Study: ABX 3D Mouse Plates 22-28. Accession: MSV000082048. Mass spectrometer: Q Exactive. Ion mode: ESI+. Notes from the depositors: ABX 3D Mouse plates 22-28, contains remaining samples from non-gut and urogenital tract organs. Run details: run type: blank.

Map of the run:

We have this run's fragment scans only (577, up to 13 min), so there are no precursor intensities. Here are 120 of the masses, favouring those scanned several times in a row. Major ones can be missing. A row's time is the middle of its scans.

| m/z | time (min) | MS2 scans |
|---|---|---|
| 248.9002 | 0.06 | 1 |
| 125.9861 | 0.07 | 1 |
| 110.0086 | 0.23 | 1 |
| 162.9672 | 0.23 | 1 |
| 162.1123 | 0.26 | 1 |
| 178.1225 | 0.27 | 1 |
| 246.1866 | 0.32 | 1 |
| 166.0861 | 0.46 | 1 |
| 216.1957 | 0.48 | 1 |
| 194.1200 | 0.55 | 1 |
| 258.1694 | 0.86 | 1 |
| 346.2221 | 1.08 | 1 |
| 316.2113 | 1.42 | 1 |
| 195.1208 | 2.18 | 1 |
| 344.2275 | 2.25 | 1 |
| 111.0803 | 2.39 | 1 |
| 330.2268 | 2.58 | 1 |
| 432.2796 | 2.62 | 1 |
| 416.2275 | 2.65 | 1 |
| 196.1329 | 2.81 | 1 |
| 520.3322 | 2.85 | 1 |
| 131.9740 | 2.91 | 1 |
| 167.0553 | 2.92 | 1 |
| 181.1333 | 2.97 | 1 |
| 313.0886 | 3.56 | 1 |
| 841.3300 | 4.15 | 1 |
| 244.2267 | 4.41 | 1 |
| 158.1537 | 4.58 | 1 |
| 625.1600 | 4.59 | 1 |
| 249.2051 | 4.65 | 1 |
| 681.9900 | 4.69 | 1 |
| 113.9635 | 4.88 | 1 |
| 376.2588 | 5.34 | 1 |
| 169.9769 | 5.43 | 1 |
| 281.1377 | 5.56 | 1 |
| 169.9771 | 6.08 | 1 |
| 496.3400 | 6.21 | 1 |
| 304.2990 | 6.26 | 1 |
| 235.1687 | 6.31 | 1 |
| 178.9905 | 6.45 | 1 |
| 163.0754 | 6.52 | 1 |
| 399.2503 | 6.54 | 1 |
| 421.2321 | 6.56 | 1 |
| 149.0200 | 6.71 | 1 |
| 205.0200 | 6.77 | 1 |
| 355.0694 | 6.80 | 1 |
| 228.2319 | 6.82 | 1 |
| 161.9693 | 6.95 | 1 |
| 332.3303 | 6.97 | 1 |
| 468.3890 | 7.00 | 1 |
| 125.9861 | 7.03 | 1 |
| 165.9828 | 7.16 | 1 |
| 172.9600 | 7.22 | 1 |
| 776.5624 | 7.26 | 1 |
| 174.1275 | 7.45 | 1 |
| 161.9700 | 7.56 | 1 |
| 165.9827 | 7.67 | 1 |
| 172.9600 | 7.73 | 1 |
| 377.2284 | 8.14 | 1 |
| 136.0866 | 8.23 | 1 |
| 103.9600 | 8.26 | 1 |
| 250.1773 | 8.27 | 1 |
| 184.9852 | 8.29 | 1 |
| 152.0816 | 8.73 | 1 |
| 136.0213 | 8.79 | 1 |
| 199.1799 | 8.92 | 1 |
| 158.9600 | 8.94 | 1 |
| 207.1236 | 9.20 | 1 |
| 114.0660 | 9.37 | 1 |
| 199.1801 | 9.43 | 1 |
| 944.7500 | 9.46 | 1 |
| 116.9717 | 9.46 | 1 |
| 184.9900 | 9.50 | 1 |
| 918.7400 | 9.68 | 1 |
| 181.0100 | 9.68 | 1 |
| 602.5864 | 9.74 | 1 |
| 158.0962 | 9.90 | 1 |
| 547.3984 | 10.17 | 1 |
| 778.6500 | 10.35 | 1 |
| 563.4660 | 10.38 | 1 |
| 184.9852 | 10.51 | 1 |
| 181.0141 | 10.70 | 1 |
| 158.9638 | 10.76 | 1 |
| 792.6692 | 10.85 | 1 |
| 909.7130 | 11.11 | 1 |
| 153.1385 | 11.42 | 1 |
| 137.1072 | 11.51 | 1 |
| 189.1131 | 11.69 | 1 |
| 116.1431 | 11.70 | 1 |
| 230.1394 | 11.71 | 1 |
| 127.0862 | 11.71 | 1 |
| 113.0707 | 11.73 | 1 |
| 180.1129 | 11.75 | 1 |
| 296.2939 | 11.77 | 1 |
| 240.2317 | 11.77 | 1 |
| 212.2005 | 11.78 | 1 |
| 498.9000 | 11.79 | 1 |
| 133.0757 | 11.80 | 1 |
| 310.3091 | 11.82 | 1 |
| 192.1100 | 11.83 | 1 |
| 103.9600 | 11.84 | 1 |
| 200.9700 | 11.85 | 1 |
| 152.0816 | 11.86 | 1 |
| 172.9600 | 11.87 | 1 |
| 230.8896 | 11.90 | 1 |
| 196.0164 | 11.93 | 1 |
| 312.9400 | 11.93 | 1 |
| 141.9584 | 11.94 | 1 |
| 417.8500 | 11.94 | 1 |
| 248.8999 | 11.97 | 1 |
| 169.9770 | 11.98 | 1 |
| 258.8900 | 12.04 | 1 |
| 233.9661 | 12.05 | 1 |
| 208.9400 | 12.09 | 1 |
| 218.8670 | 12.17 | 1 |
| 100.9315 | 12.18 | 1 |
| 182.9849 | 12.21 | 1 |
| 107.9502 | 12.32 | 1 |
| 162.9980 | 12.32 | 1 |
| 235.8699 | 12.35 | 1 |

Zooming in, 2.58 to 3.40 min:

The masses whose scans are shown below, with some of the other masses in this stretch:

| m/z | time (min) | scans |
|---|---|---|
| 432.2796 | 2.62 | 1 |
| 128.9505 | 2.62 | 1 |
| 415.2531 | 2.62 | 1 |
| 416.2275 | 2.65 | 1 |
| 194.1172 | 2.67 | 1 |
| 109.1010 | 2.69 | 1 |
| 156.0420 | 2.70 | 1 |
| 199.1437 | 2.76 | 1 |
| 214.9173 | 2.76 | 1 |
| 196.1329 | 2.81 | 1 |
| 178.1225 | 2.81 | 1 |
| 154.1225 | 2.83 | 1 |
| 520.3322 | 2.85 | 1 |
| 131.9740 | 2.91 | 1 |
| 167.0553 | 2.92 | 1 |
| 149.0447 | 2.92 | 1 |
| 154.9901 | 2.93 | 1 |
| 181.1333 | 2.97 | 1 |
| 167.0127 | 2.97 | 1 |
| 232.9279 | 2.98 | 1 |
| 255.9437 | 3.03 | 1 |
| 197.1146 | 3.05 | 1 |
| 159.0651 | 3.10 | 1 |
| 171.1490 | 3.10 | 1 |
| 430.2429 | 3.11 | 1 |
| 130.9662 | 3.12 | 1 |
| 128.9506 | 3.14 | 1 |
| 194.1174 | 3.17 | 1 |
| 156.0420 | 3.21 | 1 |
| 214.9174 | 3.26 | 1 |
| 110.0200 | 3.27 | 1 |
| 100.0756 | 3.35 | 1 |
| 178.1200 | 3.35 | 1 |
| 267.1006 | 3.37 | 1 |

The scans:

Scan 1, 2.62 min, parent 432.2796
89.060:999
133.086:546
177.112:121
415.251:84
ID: Likely Nonaethylene glycol, OCCOCCOCCOCCOCCOCCOCCOCCOCCO (C18H38O10, [M+NH4]+). Estimated probability 0.87. Likely class: Organooxygen compounds.
Possible structures for C18H38O10 [M+NH4]+ (probability):
  0.87 Nonaethylene glycol, OCCOCCOCCOCCOCCOCCOCCOCCOCCO
  0.13 something else
Annotated peaks:
  89.060 C4H9O2+ (*CCOCCO)
  133.086 C6H13O3+ (*CCOCCOCCO)
  177.112 C8H17O4+ (*CCOCCOCCOCCO)
  415.251 C18H39O10+ loss of NH3

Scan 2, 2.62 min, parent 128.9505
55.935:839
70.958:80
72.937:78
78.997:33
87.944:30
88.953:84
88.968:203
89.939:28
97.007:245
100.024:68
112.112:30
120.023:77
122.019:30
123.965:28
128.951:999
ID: Likely inorganic or metal-containing ion. Estimated probability 0.80.

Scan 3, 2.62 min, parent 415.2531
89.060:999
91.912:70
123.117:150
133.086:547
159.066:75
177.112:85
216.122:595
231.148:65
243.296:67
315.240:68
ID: Comes out with scan 1, and the two masses fit one molecule, C18H38O10, as [M+NH4]+ there and [M+H]+ here. Likely Nonaethylene glycol, OCCOCCOCCOCCOCCOCCOCCOCCOCCO (C18H38O10, [M+H]+). Estimated probability 0.84. Likely class: Organooxygen compounds.
Possible structures for C18H38O10 [M+H]+ (probability):
  0.84 Nonaethylene glycol, OCCOCCOCCOCCOCCOCCOCCOCCOCCO
  0.16 something else
Annotated peaks:
  89.060 C4H9O2+ (*CCOCCO)
  123.117 C9H15+
  133.086 C6H13O3+ (*CCOCCOCCO)
  159.066 C7H11O4+
  177.112 C8H17O4+ (*CCOCCOCCOCCO)

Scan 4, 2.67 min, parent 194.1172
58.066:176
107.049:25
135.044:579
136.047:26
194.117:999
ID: Tentatively (4-carboxyphenyl)methyl-trimethylazanium, C[N+](C)(C)Cc1ccc(C(=O)O)cc1 (C11H16NO2, [M]+). Estimated probability 0.58.
Possible structures for C11H16NO2 [M]+ (probability):
  0.58 (4-carboxyphenyl)methyl-trimethylazanium, C[N+](C)(C)Cc1ccc(C(=O)O)cc1
  0.06 (3-carboxyphenyl)methyl-trimethylazanium, C[N+](C)(C)Cc1cccc(C(=O)O)c1
  0.36 something else
Annotated peaks:
  58.066 C3H8N+ loss of C8H8O2
  107.049 C7H7O+ loss of C4H9NO
  135.044 C8H7O2+ loss of C3H9N
  194.117 C11H16NO2+ precursor

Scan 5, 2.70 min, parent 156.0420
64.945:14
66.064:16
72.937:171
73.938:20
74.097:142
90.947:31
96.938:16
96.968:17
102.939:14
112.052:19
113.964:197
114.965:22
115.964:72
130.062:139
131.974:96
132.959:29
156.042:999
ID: Likely inorganic or metal-containing ion. This scan alone may not settle the call. Estimated probability 0.78.

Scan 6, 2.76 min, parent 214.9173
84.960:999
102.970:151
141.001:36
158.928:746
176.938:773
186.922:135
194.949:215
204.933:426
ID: Likely inorganic or metal-containing ion. Estimated probability 0.80.

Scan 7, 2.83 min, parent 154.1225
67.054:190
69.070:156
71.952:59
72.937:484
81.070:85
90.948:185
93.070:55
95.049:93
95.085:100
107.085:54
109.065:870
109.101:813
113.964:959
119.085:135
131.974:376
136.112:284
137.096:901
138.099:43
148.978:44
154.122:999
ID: Ion formula C9H16NO+; adduct and structure open. Estimated probability 0.99.
Annotated peaks:
  67.054 C5H7+ loss of C4H9NO
  69.070 C5H9+ loss of C4H7NO
  81.070 C6H9+ loss of C3H7NO
  93.070 C7H9+ loss of C2H7NO
  95.049 C6H7O+ loss of C3H9N
  95.085 C7H11+ loss of C2H5NO
  107.085 C8H11+ loss of CH5NO
  109.065 C7H9O+ loss of C2H7N
  109.101 C8H13+ loss of CH3NO
  119.085 C9H11+ loss of H2O + NH3
  136.112 C9H14N+ loss of H2O
  137.096 C9H13O+ loss of NH3
  154.122 C9H16NO+ precursor

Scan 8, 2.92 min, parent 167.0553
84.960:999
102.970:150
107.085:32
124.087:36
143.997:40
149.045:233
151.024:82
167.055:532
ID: Best ion formula, uncertain: C6H7N4O2+. This scan alone may not settle the call. Some main peaks are unassigned, so the spectrum may be mixed.

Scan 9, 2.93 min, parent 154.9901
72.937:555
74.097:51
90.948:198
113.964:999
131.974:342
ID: Likely inorganic or metal-containing ion. Estimated probability 0.80.

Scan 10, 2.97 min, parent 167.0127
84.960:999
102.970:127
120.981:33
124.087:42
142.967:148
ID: Probably not a sample metabolite as such: calcium adduct ion, CaC5H7N2O2+. Estimated probability 0.86.

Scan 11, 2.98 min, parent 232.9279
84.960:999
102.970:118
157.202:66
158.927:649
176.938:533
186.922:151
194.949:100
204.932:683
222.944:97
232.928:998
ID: Likely inorganic or metal-containing ion. Estimated probability 0.80.

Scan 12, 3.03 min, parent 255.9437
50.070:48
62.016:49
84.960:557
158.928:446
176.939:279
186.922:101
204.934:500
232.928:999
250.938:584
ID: Likely inorganic or metal-containing ion. Estimated probability 0.80.

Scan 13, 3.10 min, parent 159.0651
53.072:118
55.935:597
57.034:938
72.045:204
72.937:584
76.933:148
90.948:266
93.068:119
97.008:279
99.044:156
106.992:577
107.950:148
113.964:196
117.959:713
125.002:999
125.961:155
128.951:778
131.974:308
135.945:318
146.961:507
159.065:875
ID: Best ion formula, uncertain: C7H11O4+. This scan alone may not settle the call. Some main peaks are unassigned, so the spectrum may be mixed.

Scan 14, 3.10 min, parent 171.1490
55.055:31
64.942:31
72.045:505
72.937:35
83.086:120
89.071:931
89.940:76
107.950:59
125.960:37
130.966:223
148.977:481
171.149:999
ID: Tentatively 3-Cyclohexyl-1,1-dimethylurea, CN(C)C(=O)NC1CCCCC1 (C9H18N2O, [M+H]+). Estimated probability 0.59.
Possible structures for C9H18N2O [M+H]+ (probability):
  0.59 3-Cyclohexyl-1,1-dimethylurea, CN(C)C(=O)NC1CCCCC1
  0.41 something else
Annotated peaks:
  72.045 C3H6NO+ loss of C6H13N
  83.086 C6H11+ loss of C3H8N2O
  89.071 C3H9N2O+ loss of C6H10
  171.149 C9H19N2O+ precursor

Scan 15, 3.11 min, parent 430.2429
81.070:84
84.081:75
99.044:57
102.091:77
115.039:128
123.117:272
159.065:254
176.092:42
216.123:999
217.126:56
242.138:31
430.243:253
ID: Likely COC(=O)CCC(=O)OCCN1C(C)(C)CC(OC(=O)CCC(=O)OC)CC1(C)C (C21H35NO8, [M+H]+). Estimated probability 0.78.
Possible structures for C21H35NO8 [M+H]+ (probability):
  0.78 COC(=O)CCC(=O)OCCN1C(C)(C)CC(OC(=O)CCC(=O)OC)CC1(C)C
  0.22 something else
Annotated peaks:
  81.070 C6H9+
  84.081 C5H10N+ tetrahydropyridinium (piperidine type)
  99.044 C5H7O2+
  102.091 C5H12NO+
  115.039 C5H7O3+ (*C(=O)CCC(=O)OC)
  123.117 C9H15+
  159.065 C7H11O4+ (*CCOC(=O)CCC(=O)OC)
  176.092 C7H14NO4+
  216.123 C10H18NO4+
  430.243 C21H36NO8+ precursor

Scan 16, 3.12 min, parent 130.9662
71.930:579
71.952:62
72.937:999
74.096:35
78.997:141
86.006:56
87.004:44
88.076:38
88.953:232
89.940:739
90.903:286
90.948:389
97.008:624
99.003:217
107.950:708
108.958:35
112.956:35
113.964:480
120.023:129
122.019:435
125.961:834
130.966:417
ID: Probably not a sample metabolite as such: iron adduct ion, FeC2H5NO2+. Estimated probability 0.97.

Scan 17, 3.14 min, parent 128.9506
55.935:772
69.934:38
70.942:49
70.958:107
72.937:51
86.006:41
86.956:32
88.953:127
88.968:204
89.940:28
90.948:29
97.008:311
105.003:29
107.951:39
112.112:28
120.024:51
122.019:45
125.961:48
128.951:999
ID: Likely inorganic or metal-containing ion. Estimated probability 0.80.

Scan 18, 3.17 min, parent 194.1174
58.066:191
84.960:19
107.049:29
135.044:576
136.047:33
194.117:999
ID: Tentatively (4-carboxyphenyl)methyl-trimethylazanium, C[N+](C)(C)Cc1ccc(C(=O)O)cc1 (C11H16NO2, [M]+). Estimated probability 0.58.
Possible structures for C11H16NO2 [M]+ (probability):
  0.58 (4-carboxyphenyl)methyl-trimethylazanium, C[N+](C)(C)Cc1ccc(C(=O)O)cc1
  0.06 (3-carboxyphenyl)methyl-trimethylazanium, C[N+](C)(C)Cc1cccc(C(=O)O)c1
  0.36 something else
Annotated peaks:
  58.066 C3H8N+ loss of C8H8O2
  107.049 C7H7O+ loss of C4H9NO
  135.044 C8H7O2+ loss of C3H9N
  194.117 C11H16NO2+ precursor

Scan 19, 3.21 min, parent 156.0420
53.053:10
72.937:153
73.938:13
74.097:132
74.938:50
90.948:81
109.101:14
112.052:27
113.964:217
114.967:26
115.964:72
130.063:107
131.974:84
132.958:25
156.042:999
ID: Neutral losses: CO2 to 112.052.

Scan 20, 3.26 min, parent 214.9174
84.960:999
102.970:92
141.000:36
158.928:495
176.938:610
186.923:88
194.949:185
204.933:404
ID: Likely inorganic or metal-containing ion. Estimated probability 0.80.

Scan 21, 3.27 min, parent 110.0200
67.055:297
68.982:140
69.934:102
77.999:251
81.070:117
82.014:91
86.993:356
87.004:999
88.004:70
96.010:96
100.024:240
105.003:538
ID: Likely inorganic or metal-containing ion. This scan alone may not settle the call. Estimated probability 0.89.

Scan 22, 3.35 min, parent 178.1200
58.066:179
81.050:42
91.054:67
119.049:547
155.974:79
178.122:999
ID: Likely formula C11H15NO ([M+H]+, ion C11H16NO+). Estimated probability 0.85.
Annotated peaks:
  58.066 C3H8N+ loss of C8H8O
  91.054 C7H7+ loss of C4H9NO
  119.049 C8H7O+ loss of C3H9N
  178.122 C11H16NO+ precursor

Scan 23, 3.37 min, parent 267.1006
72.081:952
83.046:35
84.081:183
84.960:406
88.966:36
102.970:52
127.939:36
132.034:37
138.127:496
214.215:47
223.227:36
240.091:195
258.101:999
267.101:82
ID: Neutral losses: HCN to 240.091.

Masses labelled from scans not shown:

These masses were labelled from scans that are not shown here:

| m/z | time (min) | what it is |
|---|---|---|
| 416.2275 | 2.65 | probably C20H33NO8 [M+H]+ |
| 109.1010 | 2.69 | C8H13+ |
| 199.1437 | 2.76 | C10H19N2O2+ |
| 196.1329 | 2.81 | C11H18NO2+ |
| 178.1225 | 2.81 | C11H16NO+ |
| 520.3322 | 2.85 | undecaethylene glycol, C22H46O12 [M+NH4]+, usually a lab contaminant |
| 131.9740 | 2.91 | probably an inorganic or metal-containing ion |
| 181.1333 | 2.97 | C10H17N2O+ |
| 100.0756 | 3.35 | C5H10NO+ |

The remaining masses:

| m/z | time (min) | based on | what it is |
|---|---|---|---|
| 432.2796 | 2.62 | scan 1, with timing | probably [M+NH4]+ of the molecule that gives 415.2531 (likely Nonaethylene glycol), usually a lab contaminant |
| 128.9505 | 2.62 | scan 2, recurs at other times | probably an inorganic or metal-containing ion (perhaps background, or a peak's tail) |
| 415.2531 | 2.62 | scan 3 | likely Nonaethylene glycol, C18H38O10 [M+H]+, usually a lab contaminant |
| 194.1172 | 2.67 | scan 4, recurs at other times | tentatively (4-carboxyphenyl)methyl-trimethylazanium, C11H16NO2 [M]+, usually a lab contaminant (perhaps background, or a peak's tail) |
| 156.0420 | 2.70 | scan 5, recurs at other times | probably an inorganic or metal-containing ion (perhaps background, or a peak's tail) |
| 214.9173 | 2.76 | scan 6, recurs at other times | probably an inorganic or metal-containing ion (perhaps background, or a peak's tail) |
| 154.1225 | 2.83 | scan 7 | C9H16NO+ |
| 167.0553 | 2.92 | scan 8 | tentatively C6H7N4O2+ (the spectrum may be mixed) |
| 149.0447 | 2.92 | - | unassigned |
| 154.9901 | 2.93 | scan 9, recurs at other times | probably an inorganic or metal-containing ion (perhaps background, or a peak's tail) |
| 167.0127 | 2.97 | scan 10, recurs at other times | probably a calcium adduct ion (perhaps background, or a peak's tail) |
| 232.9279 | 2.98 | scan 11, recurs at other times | probably an inorganic or metal-containing ion (perhaps background, or a peak's tail) |
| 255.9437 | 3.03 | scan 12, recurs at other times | probably an inorganic or metal-containing ion (perhaps background, or a peak's tail) |
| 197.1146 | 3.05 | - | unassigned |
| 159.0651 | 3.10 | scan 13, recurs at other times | tentatively C7H11O4+ (the spectrum may be mixed) (perhaps background, or a peak's tail) |
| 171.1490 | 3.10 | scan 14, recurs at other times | tentatively 3-Cyclohexyl-1,1-dimethylurea, C9H18N2O [M+H]+ (perhaps background, or a peak's tail) |
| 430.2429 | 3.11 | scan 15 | likely COC(=O)CCC(=O)OCCN1C(C)(C)CC(OC(=O)CCC(=O)OC)CC1(C)C, C21H35NO8 [M+H]+, usually a lab contaminant |
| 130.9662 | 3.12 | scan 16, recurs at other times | probably an iron adduct ion (perhaps background, or a peak's tail) |
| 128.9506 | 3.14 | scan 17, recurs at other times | probably an inorganic or metal-containing ion (perhaps background, or a peak's tail) |
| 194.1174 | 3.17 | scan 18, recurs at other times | tentatively (4-carboxyphenyl)methyl-trimethylazanium, C11H16NO2 [M]+, usually a lab contaminant (perhaps background, or a peak's tail) |
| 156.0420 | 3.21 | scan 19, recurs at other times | unassigned (perhaps background, or a peak's tail) |
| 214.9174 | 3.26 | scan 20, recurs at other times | probably an inorganic or metal-containing ion (perhaps background, or a peak's tail) |
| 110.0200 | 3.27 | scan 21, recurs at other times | probably an inorganic or metal-containing ion (perhaps background, or a peak's tail) |
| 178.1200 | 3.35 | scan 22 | probably C11H15NO [M+H]+ |
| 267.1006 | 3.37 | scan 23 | unassigned |

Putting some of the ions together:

- At 2.62 min, 2 masses probably come from one molecule, likely Nonaethylene glycol (C18H38O10), usually a lab contaminant: 415.2531 [M+H]+ and 432.2796 [M+NH4]+.